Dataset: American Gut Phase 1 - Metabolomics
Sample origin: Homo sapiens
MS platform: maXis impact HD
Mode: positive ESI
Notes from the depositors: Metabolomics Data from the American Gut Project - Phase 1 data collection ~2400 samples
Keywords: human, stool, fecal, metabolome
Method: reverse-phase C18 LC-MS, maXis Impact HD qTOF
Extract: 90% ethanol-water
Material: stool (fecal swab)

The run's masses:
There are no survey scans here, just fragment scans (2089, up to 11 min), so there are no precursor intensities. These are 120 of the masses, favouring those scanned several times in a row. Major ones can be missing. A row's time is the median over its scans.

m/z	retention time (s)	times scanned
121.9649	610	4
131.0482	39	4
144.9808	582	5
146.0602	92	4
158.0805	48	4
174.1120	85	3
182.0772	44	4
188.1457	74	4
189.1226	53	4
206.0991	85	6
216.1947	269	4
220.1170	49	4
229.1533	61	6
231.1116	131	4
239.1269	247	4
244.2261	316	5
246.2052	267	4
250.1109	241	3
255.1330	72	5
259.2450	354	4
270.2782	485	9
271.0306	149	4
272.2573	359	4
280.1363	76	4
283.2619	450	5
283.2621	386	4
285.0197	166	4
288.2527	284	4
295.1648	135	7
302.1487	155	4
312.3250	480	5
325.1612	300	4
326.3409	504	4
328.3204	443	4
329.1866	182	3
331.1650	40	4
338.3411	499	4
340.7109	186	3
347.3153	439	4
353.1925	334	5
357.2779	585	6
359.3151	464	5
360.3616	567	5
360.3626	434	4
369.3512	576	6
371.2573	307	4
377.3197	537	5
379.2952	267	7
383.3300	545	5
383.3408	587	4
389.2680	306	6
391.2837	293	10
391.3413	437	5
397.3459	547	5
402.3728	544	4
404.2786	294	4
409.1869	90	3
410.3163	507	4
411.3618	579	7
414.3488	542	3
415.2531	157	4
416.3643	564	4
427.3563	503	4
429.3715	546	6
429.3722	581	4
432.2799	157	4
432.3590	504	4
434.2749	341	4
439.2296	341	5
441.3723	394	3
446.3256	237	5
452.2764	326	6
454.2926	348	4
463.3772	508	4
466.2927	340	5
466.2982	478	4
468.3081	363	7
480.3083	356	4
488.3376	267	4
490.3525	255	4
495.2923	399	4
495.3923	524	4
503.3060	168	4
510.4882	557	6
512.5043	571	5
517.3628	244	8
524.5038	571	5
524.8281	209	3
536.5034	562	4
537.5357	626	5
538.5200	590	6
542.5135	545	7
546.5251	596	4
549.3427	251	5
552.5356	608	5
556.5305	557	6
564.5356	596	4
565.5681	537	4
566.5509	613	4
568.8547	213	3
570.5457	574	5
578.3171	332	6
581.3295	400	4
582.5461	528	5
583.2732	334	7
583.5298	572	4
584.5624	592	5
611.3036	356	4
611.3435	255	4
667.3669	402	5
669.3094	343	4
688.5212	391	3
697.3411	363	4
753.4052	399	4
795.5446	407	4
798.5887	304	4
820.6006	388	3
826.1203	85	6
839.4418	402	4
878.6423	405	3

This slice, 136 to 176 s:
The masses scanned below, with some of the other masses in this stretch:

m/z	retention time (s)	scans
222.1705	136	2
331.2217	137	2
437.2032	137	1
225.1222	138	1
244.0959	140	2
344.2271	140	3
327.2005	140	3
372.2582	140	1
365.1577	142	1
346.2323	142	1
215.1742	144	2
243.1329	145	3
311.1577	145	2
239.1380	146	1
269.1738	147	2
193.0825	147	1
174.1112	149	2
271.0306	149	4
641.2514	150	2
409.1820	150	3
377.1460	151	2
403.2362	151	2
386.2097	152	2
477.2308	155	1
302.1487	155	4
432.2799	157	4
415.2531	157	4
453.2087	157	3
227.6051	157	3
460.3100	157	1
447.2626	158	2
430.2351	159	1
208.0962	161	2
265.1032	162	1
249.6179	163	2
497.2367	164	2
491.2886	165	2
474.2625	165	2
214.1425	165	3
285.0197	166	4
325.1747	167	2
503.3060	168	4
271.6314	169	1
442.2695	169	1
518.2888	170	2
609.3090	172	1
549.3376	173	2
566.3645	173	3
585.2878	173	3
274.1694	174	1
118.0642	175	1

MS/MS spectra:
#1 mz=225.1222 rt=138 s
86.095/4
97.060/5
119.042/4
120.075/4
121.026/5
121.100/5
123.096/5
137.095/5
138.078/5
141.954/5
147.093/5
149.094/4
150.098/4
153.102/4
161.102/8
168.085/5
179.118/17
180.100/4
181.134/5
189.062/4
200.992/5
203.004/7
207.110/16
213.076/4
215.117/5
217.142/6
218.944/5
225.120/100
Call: Tentative composition C11H17N2O3+.

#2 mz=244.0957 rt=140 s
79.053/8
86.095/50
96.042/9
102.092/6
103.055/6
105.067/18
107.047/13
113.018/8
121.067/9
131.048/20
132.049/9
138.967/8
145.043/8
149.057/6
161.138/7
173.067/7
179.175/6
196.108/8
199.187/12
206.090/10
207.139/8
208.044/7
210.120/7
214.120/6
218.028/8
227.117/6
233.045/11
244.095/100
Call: Composition C14H14NO3+; not identified further. A better scan would help confirm this.

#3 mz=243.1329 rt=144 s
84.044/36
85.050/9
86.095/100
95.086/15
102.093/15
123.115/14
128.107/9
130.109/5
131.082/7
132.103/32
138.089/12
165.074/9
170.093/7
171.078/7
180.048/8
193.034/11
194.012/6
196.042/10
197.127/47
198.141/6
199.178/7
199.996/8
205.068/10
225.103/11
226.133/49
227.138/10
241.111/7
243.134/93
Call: Ion C11H19N2O4+, likely [M+H]+ of C11H18N2O4; structure open. Confidence 0.81.
Peaks:
  84.044 = C4H6NO+
  86.095 = C5H12N+
  95.086 = C7H11+
  123.115 = C9H15+
  128.107 = C7H14NO+
  131.082 = C5H11N2O2+
  138.089 = C8H12NO+
  197.127 = C10H17N2O2+
  243.134 = C11H19N2O4+ precursor
Candidates for C11H18N2O4 [M+H]+, with the chance of each:
  Pyroglutamylleucine, CC(C)CC(NC(=O)C1CCC(=O)N1)C(=O)O, p=11%
  PyroglutamylIsoleucine, CCC(C)C(NC(=O)C1CCC(=O)N1)C(=O)O, p=5%
  not listed, p=84%

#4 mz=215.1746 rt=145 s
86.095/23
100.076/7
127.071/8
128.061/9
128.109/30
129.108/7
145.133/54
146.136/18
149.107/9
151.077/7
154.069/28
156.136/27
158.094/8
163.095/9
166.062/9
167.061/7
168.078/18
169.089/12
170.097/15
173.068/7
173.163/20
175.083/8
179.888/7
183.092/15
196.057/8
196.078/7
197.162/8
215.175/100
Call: Ion C11H23N2O2+, likely [M+H]+ of C11H22N2O2; structure open.

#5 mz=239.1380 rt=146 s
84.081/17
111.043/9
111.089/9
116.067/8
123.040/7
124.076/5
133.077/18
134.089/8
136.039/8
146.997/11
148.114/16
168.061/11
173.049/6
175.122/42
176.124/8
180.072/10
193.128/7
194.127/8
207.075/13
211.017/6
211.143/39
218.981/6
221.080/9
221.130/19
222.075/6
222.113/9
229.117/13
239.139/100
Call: Ion C12H19N2O3+, likely [M+H]+ of C12H18N2O3; structure open.

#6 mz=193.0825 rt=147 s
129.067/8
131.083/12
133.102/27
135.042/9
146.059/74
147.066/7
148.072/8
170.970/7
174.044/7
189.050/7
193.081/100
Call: Tentative composition C9H14NaO3+. This ion alone may not settle the call.

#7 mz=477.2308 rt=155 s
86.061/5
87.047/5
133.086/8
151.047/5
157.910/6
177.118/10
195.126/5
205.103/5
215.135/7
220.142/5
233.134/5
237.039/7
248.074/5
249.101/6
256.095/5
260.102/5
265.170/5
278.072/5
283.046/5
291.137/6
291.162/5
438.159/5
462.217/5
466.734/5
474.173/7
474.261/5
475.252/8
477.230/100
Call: Tentative composition C20H38NaO11+. This ion alone may not settle the call.

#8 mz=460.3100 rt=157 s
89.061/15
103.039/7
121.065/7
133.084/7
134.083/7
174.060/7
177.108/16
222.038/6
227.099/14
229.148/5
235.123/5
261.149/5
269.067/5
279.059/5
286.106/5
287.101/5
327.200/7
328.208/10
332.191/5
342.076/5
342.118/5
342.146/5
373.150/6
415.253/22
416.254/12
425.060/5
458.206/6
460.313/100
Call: Neutral losses: C2H7N to 415.253. Low-mass fragments fit 103.039 C4H7O3+.

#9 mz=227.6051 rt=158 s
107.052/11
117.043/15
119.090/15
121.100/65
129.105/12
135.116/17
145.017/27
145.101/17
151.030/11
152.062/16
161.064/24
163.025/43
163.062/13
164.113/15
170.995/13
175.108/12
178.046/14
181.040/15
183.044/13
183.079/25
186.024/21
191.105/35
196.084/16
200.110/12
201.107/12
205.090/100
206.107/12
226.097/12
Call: No confident match or formula.

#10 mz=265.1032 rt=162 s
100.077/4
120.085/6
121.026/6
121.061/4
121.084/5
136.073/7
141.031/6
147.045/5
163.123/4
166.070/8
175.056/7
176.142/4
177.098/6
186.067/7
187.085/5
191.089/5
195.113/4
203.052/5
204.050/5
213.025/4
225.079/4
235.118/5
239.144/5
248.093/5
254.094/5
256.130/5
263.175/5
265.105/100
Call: Composition C12H18NaO5+; not identified further. This ion alone may not settle the call.

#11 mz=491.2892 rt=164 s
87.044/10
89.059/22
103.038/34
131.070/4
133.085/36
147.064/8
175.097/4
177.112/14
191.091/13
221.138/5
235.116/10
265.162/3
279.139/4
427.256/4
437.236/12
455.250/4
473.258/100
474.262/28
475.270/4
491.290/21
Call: Tentative composition C28H44O5P+. The call may need more than this one scan.

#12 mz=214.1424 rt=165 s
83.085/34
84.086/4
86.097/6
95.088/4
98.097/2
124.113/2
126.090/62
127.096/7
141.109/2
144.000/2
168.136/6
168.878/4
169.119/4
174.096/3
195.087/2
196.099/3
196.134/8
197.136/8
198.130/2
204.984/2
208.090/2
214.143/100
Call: Ion C11H20NO3+, likely [M+H]+ of C11H19NO3; structure open. A better scan would help confirm this. Confidence 0.91.
Peaks:
  83.085 = C6H11+
  86.097 = C5H12N+
  126.090 = C7H12NO+
  214.143 = C11H20NO3+ precursor

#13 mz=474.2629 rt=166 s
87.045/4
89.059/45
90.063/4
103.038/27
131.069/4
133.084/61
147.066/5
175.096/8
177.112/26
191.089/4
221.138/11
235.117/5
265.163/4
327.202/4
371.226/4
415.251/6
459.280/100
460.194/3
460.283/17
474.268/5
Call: Low-mass fragments fit 103.038 C4H7O3+, 89.059 C4H9O2+. Often a marker: 89.059 (polyethylene glycol unit); isomers are possible.

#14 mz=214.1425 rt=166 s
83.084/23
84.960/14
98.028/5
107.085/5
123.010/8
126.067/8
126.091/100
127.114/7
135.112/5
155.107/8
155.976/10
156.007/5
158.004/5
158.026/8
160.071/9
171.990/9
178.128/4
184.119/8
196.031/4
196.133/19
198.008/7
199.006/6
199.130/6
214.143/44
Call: Ion C11H20NO3+, likely [M+H]+ of C11H19NO3; structure open. Confidence 0.72.
Peaks:
  83.084 = C6H11+
  107.085 = C8H11+
  126.091 = C7H12NO+
  155.107 = C9H15O2+
  196.133 = C11H18NO2+
  214.143 = C11H20NO3+ precursor

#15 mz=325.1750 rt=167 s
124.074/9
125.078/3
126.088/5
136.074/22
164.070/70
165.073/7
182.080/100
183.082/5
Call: Ion C16H25N2O5+, likely [M+H]+ of C16H24N2O5; structure open. A better scan would help confirm this. Confidence 0.74.
Peaks:
  124.074 = C7H10NO+
  136.074 = C8H10NO+
  164.070 = C9H10NO2+
  182.080 = C9H12NO3+

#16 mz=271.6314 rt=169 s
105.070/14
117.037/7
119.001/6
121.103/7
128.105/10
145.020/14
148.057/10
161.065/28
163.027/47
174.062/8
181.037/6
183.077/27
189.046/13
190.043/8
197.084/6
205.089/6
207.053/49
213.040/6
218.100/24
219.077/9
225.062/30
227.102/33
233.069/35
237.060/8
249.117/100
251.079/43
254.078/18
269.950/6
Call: Unassigned.

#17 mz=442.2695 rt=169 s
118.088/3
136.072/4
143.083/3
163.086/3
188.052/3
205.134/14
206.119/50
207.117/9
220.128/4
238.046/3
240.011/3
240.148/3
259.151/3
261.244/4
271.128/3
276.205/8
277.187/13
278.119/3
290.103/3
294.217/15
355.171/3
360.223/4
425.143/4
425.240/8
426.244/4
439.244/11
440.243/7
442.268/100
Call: Ion C25H36N3O4+, likely [M+H]+ of C25H35N3O4; structure open.

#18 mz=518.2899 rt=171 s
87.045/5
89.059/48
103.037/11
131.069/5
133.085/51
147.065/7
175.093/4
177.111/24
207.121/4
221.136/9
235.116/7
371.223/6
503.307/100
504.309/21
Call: Low-mass fragments fit 89.059 C4H9O2+, 87.045 C4H7O2+. Often a marker: 89.059 (polyethylene glycol unit); isomers are possible.

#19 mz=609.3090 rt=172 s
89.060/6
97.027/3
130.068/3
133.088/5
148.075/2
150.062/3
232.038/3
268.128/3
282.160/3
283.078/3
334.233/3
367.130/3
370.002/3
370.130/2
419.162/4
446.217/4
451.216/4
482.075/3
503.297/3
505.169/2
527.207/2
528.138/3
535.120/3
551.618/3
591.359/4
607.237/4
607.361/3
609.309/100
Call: Composition C26H50NaO14+; not identified further. This ion alone may not settle the call.

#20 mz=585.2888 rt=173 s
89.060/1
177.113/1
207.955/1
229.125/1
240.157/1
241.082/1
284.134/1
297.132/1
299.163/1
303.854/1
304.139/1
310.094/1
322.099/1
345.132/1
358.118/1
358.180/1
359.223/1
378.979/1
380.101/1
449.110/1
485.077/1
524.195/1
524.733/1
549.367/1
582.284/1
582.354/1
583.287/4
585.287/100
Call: Tentative composition C24H50KO13+. A better scan would help confirm this.

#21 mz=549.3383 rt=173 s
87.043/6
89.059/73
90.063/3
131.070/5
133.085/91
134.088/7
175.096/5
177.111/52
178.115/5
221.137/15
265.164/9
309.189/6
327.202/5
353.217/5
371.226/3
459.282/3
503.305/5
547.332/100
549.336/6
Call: Low-mass fragments fit 89.059 C4H9O2+, 87.043 C4H7O2+. Often a marker: 89.059 (polyethylene glycol unit); isomers are possible.

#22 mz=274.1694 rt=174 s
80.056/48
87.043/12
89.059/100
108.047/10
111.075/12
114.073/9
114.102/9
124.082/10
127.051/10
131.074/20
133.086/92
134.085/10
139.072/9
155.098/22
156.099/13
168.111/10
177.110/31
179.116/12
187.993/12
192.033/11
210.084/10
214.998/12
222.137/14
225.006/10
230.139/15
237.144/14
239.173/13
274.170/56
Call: No confident match or formula.

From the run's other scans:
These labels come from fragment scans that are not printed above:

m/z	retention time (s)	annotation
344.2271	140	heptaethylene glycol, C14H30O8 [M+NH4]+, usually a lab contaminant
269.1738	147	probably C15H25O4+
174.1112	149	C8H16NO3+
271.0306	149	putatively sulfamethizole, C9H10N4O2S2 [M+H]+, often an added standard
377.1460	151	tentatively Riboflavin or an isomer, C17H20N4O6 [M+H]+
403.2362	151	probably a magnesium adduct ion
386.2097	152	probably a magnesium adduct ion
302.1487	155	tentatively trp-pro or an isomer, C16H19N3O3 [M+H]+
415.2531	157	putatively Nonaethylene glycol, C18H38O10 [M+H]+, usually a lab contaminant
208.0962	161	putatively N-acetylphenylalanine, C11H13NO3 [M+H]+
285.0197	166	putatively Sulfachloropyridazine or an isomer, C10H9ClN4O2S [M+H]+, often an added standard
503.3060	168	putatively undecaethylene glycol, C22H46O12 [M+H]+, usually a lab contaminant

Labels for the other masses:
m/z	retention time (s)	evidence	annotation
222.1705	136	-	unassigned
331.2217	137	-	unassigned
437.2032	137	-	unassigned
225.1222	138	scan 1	tentatively C11H17N2O3+
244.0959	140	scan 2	probably C14H14NO3+
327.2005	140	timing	probably [M+H]+ of the molecule that gives 344.2271 (heptaethylene glycol), usually a lab contaminant
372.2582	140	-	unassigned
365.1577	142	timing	probably [M+K]+ of the molecule that gives 344.2271 (heptaethylene glycol), usually a lab contaminant
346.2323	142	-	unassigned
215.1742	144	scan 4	probably C11H22N2O2 [M+H]+
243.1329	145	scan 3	probably C11H18N2O4 [M+H]+
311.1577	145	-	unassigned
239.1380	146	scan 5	probably C12H18N2O3 [M+H]+
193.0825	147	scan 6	tentatively C9H14NaO3+
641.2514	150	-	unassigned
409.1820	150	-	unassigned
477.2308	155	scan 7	tentatively C20H38NaO11+
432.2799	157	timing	probably [M+NH4]+ of the molecule that gives 415.2531 (putatively Nonaethylene glycol), usually a lab contaminant
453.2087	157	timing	probably [M+K]+ of the molecule that gives 415.2531 (putatively Nonaethylene glycol), usually a lab contaminant
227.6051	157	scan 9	unassigned
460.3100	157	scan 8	unassigned
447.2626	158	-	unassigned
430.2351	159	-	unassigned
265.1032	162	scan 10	probably C12H18NaO5+
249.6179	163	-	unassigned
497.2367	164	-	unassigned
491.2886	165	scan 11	tentatively C28H44O5P+
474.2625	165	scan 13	unassigned
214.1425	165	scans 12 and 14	probably C11H19NO3 [M+H]+
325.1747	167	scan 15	probably C16H24N2O5 [M+H]+
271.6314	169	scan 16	unassigned
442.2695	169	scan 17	probably C25H35N3O4 [M+H]+
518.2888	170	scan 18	unassigned
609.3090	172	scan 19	probably C26H50NaO14+
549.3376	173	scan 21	unassigned
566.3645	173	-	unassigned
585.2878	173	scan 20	tentatively C24H50KO13+
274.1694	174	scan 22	unassigned
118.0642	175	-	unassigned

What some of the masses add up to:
- At 140 s, 3 masses probably come from one molecule, heptaethylene glycol (C14H30O8), usually a lab contaminant: 344.2271 [M+NH4]+, 327.2005 [M+H]+ and 365.1577 [M+K]+.
- At 157 s, 3 masses probably come from one molecule, putatively Nonaethylene glycol (C18H38O10), usually a lab contaminant: 415.2531 [M+H]+, 432.2799 [M+NH4]+ and 453.2087 [M+K]+.